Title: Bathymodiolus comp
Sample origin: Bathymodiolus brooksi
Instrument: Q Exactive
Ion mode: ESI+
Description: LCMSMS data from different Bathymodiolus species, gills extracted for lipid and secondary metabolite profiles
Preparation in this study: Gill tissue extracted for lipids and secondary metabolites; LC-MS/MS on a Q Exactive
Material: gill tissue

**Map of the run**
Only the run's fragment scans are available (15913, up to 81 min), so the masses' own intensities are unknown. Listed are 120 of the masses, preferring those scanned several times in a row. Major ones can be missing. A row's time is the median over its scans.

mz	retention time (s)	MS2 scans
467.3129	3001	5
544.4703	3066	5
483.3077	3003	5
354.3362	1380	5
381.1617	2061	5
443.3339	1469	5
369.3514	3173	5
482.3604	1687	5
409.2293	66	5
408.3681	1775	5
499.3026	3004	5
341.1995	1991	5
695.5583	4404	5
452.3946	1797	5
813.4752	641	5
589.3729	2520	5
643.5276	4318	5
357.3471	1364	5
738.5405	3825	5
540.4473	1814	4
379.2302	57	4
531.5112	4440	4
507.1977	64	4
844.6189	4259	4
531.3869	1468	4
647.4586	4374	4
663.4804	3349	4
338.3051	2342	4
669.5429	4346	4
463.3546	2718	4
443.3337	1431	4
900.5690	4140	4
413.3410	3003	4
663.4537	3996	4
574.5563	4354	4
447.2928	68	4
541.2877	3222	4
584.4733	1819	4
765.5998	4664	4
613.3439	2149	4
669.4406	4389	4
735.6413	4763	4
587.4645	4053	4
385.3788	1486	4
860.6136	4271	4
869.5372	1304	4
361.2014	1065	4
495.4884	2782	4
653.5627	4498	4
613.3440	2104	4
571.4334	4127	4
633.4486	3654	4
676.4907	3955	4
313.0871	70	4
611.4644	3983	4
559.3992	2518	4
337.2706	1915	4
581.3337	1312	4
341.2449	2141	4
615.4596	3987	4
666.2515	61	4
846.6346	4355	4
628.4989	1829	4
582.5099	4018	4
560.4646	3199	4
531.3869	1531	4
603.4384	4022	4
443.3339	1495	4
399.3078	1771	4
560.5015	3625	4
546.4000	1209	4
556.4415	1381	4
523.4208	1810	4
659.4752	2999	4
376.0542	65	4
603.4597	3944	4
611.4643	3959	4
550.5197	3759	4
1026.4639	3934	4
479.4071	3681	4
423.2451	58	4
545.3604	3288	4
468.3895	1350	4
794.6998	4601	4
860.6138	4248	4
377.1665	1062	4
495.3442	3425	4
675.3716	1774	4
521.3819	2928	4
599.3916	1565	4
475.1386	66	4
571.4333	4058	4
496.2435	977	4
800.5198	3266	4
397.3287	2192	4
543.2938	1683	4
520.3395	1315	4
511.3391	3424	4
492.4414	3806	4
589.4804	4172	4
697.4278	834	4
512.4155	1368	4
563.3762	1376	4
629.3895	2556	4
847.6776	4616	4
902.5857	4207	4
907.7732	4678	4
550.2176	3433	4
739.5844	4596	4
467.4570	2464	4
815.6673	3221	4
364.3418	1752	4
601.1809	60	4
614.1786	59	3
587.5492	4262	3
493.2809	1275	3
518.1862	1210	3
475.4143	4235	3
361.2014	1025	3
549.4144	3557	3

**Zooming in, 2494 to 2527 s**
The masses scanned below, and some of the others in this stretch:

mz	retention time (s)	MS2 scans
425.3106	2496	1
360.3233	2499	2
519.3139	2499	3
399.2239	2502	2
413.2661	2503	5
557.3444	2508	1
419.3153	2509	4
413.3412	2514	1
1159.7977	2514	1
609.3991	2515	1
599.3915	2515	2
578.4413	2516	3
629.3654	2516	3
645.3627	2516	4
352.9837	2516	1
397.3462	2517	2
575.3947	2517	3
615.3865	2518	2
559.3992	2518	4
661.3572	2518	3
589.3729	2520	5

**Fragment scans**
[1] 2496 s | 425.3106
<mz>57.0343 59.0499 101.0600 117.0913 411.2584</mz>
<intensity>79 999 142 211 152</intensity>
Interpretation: [M+H]+ of C21H44O8; probably PPG (7), CC(O)COC(C)COC(C)COC(C)COC(C)COC(C)COC(C)CO or a near isomer. Class: Organooxygen compounds.
Structure candidates for C21H44O8 [M+H]+, most likely first: PPG (7), CC(O)COC(C)COC(C)COC(C)COC(C)COC(C)COC(C)CO 33%; CC(O)COCC(C)OCC(C)OCC(C)OCC(C)OCC(C)OCC(C)O 6%; other 61%
Peak formulas, by exact mass: m/z 57.0343 C3H5O+; m/z 59.0499 C3H7O+; m/z 101.0600 C5H9O2+; m/z 117.0913 C6H13O2+

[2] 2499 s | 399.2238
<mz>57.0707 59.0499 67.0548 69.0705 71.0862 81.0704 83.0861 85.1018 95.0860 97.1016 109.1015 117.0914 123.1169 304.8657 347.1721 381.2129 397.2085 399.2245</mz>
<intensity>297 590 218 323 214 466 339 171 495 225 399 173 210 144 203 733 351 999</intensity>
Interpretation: Fragments with one fitting formula: 123.1169 C9H15+, 117.0914 C6H13O2+, 109.1015 C8H13+, 97.1016 C7H13+, 95.0860 C7H11+, 85.1018 C6H13+, 83.0861 C6H11+, 81.0704 C6H9+, 71.0862 C5H11+, 69.0705 C5H9+, 67.0548 C5H7+.

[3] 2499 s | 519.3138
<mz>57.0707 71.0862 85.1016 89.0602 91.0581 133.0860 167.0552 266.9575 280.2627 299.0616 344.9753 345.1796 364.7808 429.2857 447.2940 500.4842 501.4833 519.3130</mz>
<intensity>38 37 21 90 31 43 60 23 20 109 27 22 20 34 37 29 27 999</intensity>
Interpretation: Reads as siloxane background ion.

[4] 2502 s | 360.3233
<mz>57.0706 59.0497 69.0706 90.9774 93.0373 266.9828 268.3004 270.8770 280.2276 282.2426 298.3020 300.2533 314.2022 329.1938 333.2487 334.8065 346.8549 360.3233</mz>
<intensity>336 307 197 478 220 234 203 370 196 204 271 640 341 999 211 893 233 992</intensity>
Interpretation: Ion formula C22H43NNaO+; adduct and structure open. This ion alone may not settle the call.

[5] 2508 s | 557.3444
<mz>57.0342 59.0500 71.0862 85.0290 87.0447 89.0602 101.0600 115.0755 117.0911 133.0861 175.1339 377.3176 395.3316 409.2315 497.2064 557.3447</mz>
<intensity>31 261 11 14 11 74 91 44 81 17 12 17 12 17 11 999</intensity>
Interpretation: Fragments with one fitting formula: 133.0861 C6H13O3+, 117.0911 C6H13O2+, 115.0755 C6H11O2+, 101.0600 C5H9O2+, 89.0602 C4H9O2+, 85.0290 C4H5O2+.

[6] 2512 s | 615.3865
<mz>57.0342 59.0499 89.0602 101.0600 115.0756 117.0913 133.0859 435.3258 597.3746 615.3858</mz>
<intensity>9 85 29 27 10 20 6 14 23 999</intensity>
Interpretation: Best ion formula, uncertain: C34H56NaO8+.
Peak formulas, by exact mass: m/z 57.0342 C3H5O+; m/z 59.0499 C3H7O+; m/z 101.0600 C5H9O2+; m/z 115.0756 C6H11O2+; m/z 117.0913 C6H13O2+; m/z 435.3258 C28H44NaO2+; m/z 615.3858 C34H56NaO8+ precursor

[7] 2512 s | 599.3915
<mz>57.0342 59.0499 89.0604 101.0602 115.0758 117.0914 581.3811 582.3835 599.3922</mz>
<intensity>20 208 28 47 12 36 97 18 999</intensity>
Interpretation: Fragments with one fitting formula: 117.0914 C6H13O2+, 115.0758 C6H11O2+, 101.0602 C5H9O2+, 89.0604 C4H9O2+.

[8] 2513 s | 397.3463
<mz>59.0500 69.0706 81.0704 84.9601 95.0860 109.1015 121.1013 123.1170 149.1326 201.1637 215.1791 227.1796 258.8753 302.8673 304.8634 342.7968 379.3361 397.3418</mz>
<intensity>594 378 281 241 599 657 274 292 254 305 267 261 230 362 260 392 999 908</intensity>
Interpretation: Precursor loses H2O to 379.3361. Formula candidates: C28H45O+, score 0.95. Under C28H45O+: assigned product ions: 379.3361 C28H43+, 227.1796 C17H23+, 215.1791 C16H23+, 201.1637 C15H21+, 149.1326 C11H17+, 123.1170 C9H15+, 121.1013 C9H13+, 109.1015 C8H13+, 95.0860 C7H11+, 81.0704 C6H9+, 69.0706 C5H9+, 59.0500 C3H7O+.

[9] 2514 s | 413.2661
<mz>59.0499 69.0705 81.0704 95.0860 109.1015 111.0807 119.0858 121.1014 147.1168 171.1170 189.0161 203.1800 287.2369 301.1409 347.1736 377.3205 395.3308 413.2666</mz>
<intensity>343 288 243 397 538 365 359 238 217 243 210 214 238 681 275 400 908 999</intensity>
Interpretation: Best ion formula, uncertain: C24H38NaO4+.
Structure candidates for C24H38O4 [M+Na]+, most likely first: Apocholic acid, CC(CCC(=O)O)C1CCC2=C3CCC4CC(O)CCC4(C)C3CC(O)C21C 25%; other 75%
Peak formulas, by exact mass: m/z 59.0499 C3H7O+; m/z 69.0705 C5H9+; m/z 81.0704 C6H9+; m/z 95.0860 C7H11+; m/z 109.1015 C8H13+; m/z 111.0807 C7H11O+; m/z 119.0858 C9H11+; m/z 121.1014 C9H13+; m/z 147.1168 C11H15+; m/z 171.1170 C13H15+; m/z 189.0161 C8H6NaO4+; m/z 203.1800 C15H23+; m/z 287.2369 C20H31O+; m/z 413.2666 C24H38NaO4+ precursor

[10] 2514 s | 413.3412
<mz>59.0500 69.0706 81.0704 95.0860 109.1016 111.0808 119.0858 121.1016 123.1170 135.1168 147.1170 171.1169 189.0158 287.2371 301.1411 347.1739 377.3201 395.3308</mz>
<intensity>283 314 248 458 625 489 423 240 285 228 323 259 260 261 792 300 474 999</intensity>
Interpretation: C28H45O2+; most likely C28H44O2 as [M+H]+. No structure assigned.
Peak formulas, by exact mass: m/z 59.0500 C3H7O+; m/z 69.0706 C5H9+; m/z 81.0704 C6H9+; m/z 95.0860 C7H11+; m/z 109.1016 C8H13+; m/z 111.0808 C7H11O+; m/z 119.0858 C9H11+; m/z 121.1016 C9H13+; m/z 123.1170 C9H15+; m/z 135.1168 C10H15+; m/z 147.1170 C11H15+; m/z 171.1169 C13H15+; m/z 287.2371 C20H31O+

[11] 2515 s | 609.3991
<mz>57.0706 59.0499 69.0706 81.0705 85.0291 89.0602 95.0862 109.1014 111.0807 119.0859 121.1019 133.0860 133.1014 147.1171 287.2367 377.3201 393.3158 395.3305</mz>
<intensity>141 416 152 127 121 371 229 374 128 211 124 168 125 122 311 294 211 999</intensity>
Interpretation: Fragments with one fitting formula: 147.1171 C11H15+, 133.1014 C10H13+, 133.0860 C6H13O3+, 121.1019 C9H13+, 119.0859 C9H11+, 111.0807 C7H11O+, 109.1014 C8H13+, 95.0862 C7H11+, 89.0602 C4H9O2+, 85.0291 C4H5O2+, 81.0705 C6H9+, 69.0706 C5H9+.

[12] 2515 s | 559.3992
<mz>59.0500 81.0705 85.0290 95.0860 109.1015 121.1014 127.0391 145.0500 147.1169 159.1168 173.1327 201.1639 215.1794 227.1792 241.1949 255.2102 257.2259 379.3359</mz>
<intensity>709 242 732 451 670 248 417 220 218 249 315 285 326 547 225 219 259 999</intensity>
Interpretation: Ion formula C34H55O6+; adduct and structure open.
Peak formulas, by exact mass: m/z 59.0500 C3H7O+; m/z 81.0705 C6H9+; m/z 85.0290 C4H5O2+; m/z 95.0860 C7H11+; m/z 109.1015 C8H13+; m/z 121.1014 C9H13+; m/z 127.0391 C6H7O3+; m/z 145.0500 C6H9O4+; m/z 147.1169 C11H15+; m/z 159.1168 C12H15+; m/z 173.1327 C13H17+; m/z 201.1639 C15H21+; m/z 215.1794 C16H23+; m/z 227.1792 C17H23+; m/z 241.1949 C18H25+

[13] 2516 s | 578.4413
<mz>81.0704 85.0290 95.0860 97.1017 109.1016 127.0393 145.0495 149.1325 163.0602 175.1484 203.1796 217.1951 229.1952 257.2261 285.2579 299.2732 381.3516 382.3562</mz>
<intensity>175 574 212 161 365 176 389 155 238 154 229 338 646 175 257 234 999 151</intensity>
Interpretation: C34H60NO6+; most likely C34H56O6 as [M+NH4]+. No structure assigned.
Peak formulas, by exact mass: m/z 81.0704 C6H9+; m/z 85.0290 C4H5O2+; m/z 95.0860 C7H11+; m/z 97.1017 C7H13+; m/z 109.1016 C8H13+; m/z 127.0393 C6H7O3+; m/z 145.0495 C6H9O4+; m/z 149.1325 C11H17+; m/z 163.0602 C6H11O5+; m/z 175.1484 C13H19+; m/z 203.1796 C15H23+; m/z 217.1951 C16H25+; m/z 229.1952 C17H25+; m/z 285.2579 C21H33+

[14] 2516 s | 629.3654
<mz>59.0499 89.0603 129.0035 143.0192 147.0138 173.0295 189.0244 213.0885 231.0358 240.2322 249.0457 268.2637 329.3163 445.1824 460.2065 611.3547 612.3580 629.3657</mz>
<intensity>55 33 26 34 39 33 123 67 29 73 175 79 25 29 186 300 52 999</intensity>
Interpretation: Fragments with one fitting formula: 89.0603 C4H9O2+.

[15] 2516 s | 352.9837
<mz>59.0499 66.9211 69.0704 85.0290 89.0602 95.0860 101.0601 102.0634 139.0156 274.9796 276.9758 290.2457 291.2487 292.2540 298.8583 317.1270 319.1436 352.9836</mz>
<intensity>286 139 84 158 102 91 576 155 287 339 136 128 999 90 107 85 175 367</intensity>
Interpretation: Fragments with one fitting formula: 101.0601 C5H9O2+, 95.0860 C7H11+, 89.0602 C4H9O2+, 85.0290 C4H5O2+, 69.0704 C5H9+.

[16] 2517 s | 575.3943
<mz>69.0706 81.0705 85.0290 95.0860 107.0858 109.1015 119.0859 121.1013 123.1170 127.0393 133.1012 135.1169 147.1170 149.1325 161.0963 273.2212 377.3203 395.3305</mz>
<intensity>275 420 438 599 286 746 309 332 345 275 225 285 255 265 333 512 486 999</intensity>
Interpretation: C34H55O7+; most likely C34H54O7 as [M+H]+. No structure assigned.
Peak formulas, by exact mass: m/z 69.0706 C5H9+; m/z 81.0705 C6H9+; m/z 85.0290 C4H5O2+; m/z 95.0860 C7H11+; m/z 107.0858 C8H11+; m/z 109.1015 C8H13+; m/z 119.0859 C9H11+; m/z 121.1013 C9H13+; m/z 123.1170 C9H15+; m/z 127.0393 C6H7O3+; m/z 133.1012 C10H13+; m/z 135.1169 C10H15+; m/z 147.1170 C11H15+; m/z 149.1325 C11H17+; m/z 161.0963 C11H13O+

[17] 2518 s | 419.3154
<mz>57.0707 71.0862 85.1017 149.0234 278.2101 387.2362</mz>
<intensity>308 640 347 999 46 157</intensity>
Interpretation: Formula candidates: C26H43O4+, score 0.87. The first would be C26H42O4 as [M+H]+. Under C26H43O4+: assigned ions: 149.0234 C8H5O3+, 85.1017 C6H13+, 71.0862 C5H11+, 57.0707 C4H9+.

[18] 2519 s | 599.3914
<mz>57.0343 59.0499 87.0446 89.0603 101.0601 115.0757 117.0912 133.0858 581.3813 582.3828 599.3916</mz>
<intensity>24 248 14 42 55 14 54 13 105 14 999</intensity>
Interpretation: Fragments with one fitting formula: 117.0912 C6H13O2+, 115.0757 C6H11O2+, 101.0601 C5H9O2+, 89.0603 C4H9O2+, 87.0446 C4H7O2+.

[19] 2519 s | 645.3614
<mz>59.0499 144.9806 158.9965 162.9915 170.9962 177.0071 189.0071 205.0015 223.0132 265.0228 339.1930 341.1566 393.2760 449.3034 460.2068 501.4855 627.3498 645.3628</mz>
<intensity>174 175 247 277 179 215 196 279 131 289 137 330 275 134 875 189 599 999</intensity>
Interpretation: No annotation.

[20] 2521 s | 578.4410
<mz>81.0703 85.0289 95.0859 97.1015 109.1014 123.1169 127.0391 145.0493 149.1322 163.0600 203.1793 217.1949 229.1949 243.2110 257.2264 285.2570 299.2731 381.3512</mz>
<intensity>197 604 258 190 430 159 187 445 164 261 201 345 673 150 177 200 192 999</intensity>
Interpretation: C34H60NO6+; most likely C34H56O6 as [M+NH4]+. No structure assigned.
Peak formulas, by exact mass: m/z 81.0703 C6H9+; m/z 85.0289 C4H5O2+; m/z 95.0859 C7H11+; m/z 97.1015 C7H13+; m/z 109.1014 C8H13+; m/z 123.1169 C9H15+; m/z 127.0391 C6H7O3+; m/z 145.0493 C6H9O4+; m/z 149.1322 C11H17+; m/z 163.0600 C6H11O5+; m/z 203.1793 C15H23+; m/z 217.1949 C16H25+; m/z 229.1949 C17H25+; m/z 243.2110 C18H27+; m/z 257.2264 C19H29+

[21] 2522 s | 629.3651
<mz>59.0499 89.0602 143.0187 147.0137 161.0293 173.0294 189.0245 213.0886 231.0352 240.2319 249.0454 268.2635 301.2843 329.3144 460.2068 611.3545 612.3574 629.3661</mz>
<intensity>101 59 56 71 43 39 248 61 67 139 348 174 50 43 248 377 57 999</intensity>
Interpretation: Fragments with one fitting formula: 89.0602 C4H9O2+.

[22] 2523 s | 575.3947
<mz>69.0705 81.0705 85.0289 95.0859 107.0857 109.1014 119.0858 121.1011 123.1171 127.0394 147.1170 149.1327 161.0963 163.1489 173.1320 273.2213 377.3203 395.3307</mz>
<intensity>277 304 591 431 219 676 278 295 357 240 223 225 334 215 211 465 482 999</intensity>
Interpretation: C34H55O7+; most likely C34H54O7 as [M+H]+. No structure assigned.
Peak formulas, by exact mass: m/z 69.0705 C5H9+; m/z 81.0705 C6H9+; m/z 85.0289 C4H5O2+; m/z 95.0859 C7H11+; m/z 107.0857 C8H11+; m/z 109.1014 C8H13+; m/z 119.0858 C9H11+; m/z 121.1011 C9H13+; m/z 123.1171 C9H15+; m/z 127.0394 C6H7O3+; m/z 147.1170 C11H15+; m/z 149.1327 C11H17+; m/z 161.0963 C11H13O+; m/z 163.1489 C12H19+; m/z 173.1320 C13H17+; m/z 273.2213 C19H29O+

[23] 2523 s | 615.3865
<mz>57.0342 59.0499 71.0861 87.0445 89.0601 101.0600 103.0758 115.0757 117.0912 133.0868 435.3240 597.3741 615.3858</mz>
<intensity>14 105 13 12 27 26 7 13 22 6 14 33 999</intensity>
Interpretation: Best ion formula, uncertain: C34H56NaO8+.
Peak formulas, by exact mass: m/z 57.0342 C3H5O+; m/z 59.0499 C3H7O+; m/z 71.0861 C5H11+; m/z 87.0445 C4H7O2+; m/z 101.0600 C5H9O2+; m/z 103.0758 C5H11O2+; m/z 115.0757 C6H11O2+; m/z 117.0912 C6H13O2+; m/z 435.3240 C28H44NaO2+; m/z 615.3858 C34H56NaO8+ precursor

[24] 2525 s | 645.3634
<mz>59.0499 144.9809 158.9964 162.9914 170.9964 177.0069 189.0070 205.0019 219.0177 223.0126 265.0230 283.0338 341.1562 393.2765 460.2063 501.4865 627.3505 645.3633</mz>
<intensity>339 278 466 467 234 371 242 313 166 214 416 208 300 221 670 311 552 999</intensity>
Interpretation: Unassigned.

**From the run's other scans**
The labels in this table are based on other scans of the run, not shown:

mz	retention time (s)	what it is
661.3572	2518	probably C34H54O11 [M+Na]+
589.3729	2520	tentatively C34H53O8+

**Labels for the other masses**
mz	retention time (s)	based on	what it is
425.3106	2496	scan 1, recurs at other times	likely PPG (7) or an isomer, C21H44O8 [M+H]+, usually a lab contaminant (perhaps background, or a peak's tail)
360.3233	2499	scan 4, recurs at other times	probably C22H43NNaO+ (perhaps background, or a peak's tail)
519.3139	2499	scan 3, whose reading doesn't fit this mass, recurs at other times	unknown (perhaps background, or a peak's tail)
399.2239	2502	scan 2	unknown
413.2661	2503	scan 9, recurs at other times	tentatively C24H38NaO4+ (perhaps background, or a peak's tail)
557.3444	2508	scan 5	unknown
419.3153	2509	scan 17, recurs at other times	unknown (perhaps background, or a peak's tail)
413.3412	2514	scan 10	probably C28H44O2 [M+H]+
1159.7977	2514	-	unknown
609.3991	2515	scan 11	unknown
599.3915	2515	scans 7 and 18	unknown
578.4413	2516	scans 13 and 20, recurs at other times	probably C34H56O6 [M+NH4]+ (perhaps background, or a peak's tail)
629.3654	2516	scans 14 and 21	unknown
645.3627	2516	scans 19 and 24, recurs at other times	unknown (perhaps background, or a peak's tail)
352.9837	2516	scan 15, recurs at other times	unknown (perhaps background, or a peak's tail)
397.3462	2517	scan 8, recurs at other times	unknown (perhaps background, or a peak's tail)
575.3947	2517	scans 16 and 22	probably C34H54O7 [M+H]+
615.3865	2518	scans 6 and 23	tentatively C34H56NaO8+
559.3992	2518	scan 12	C34H55O6+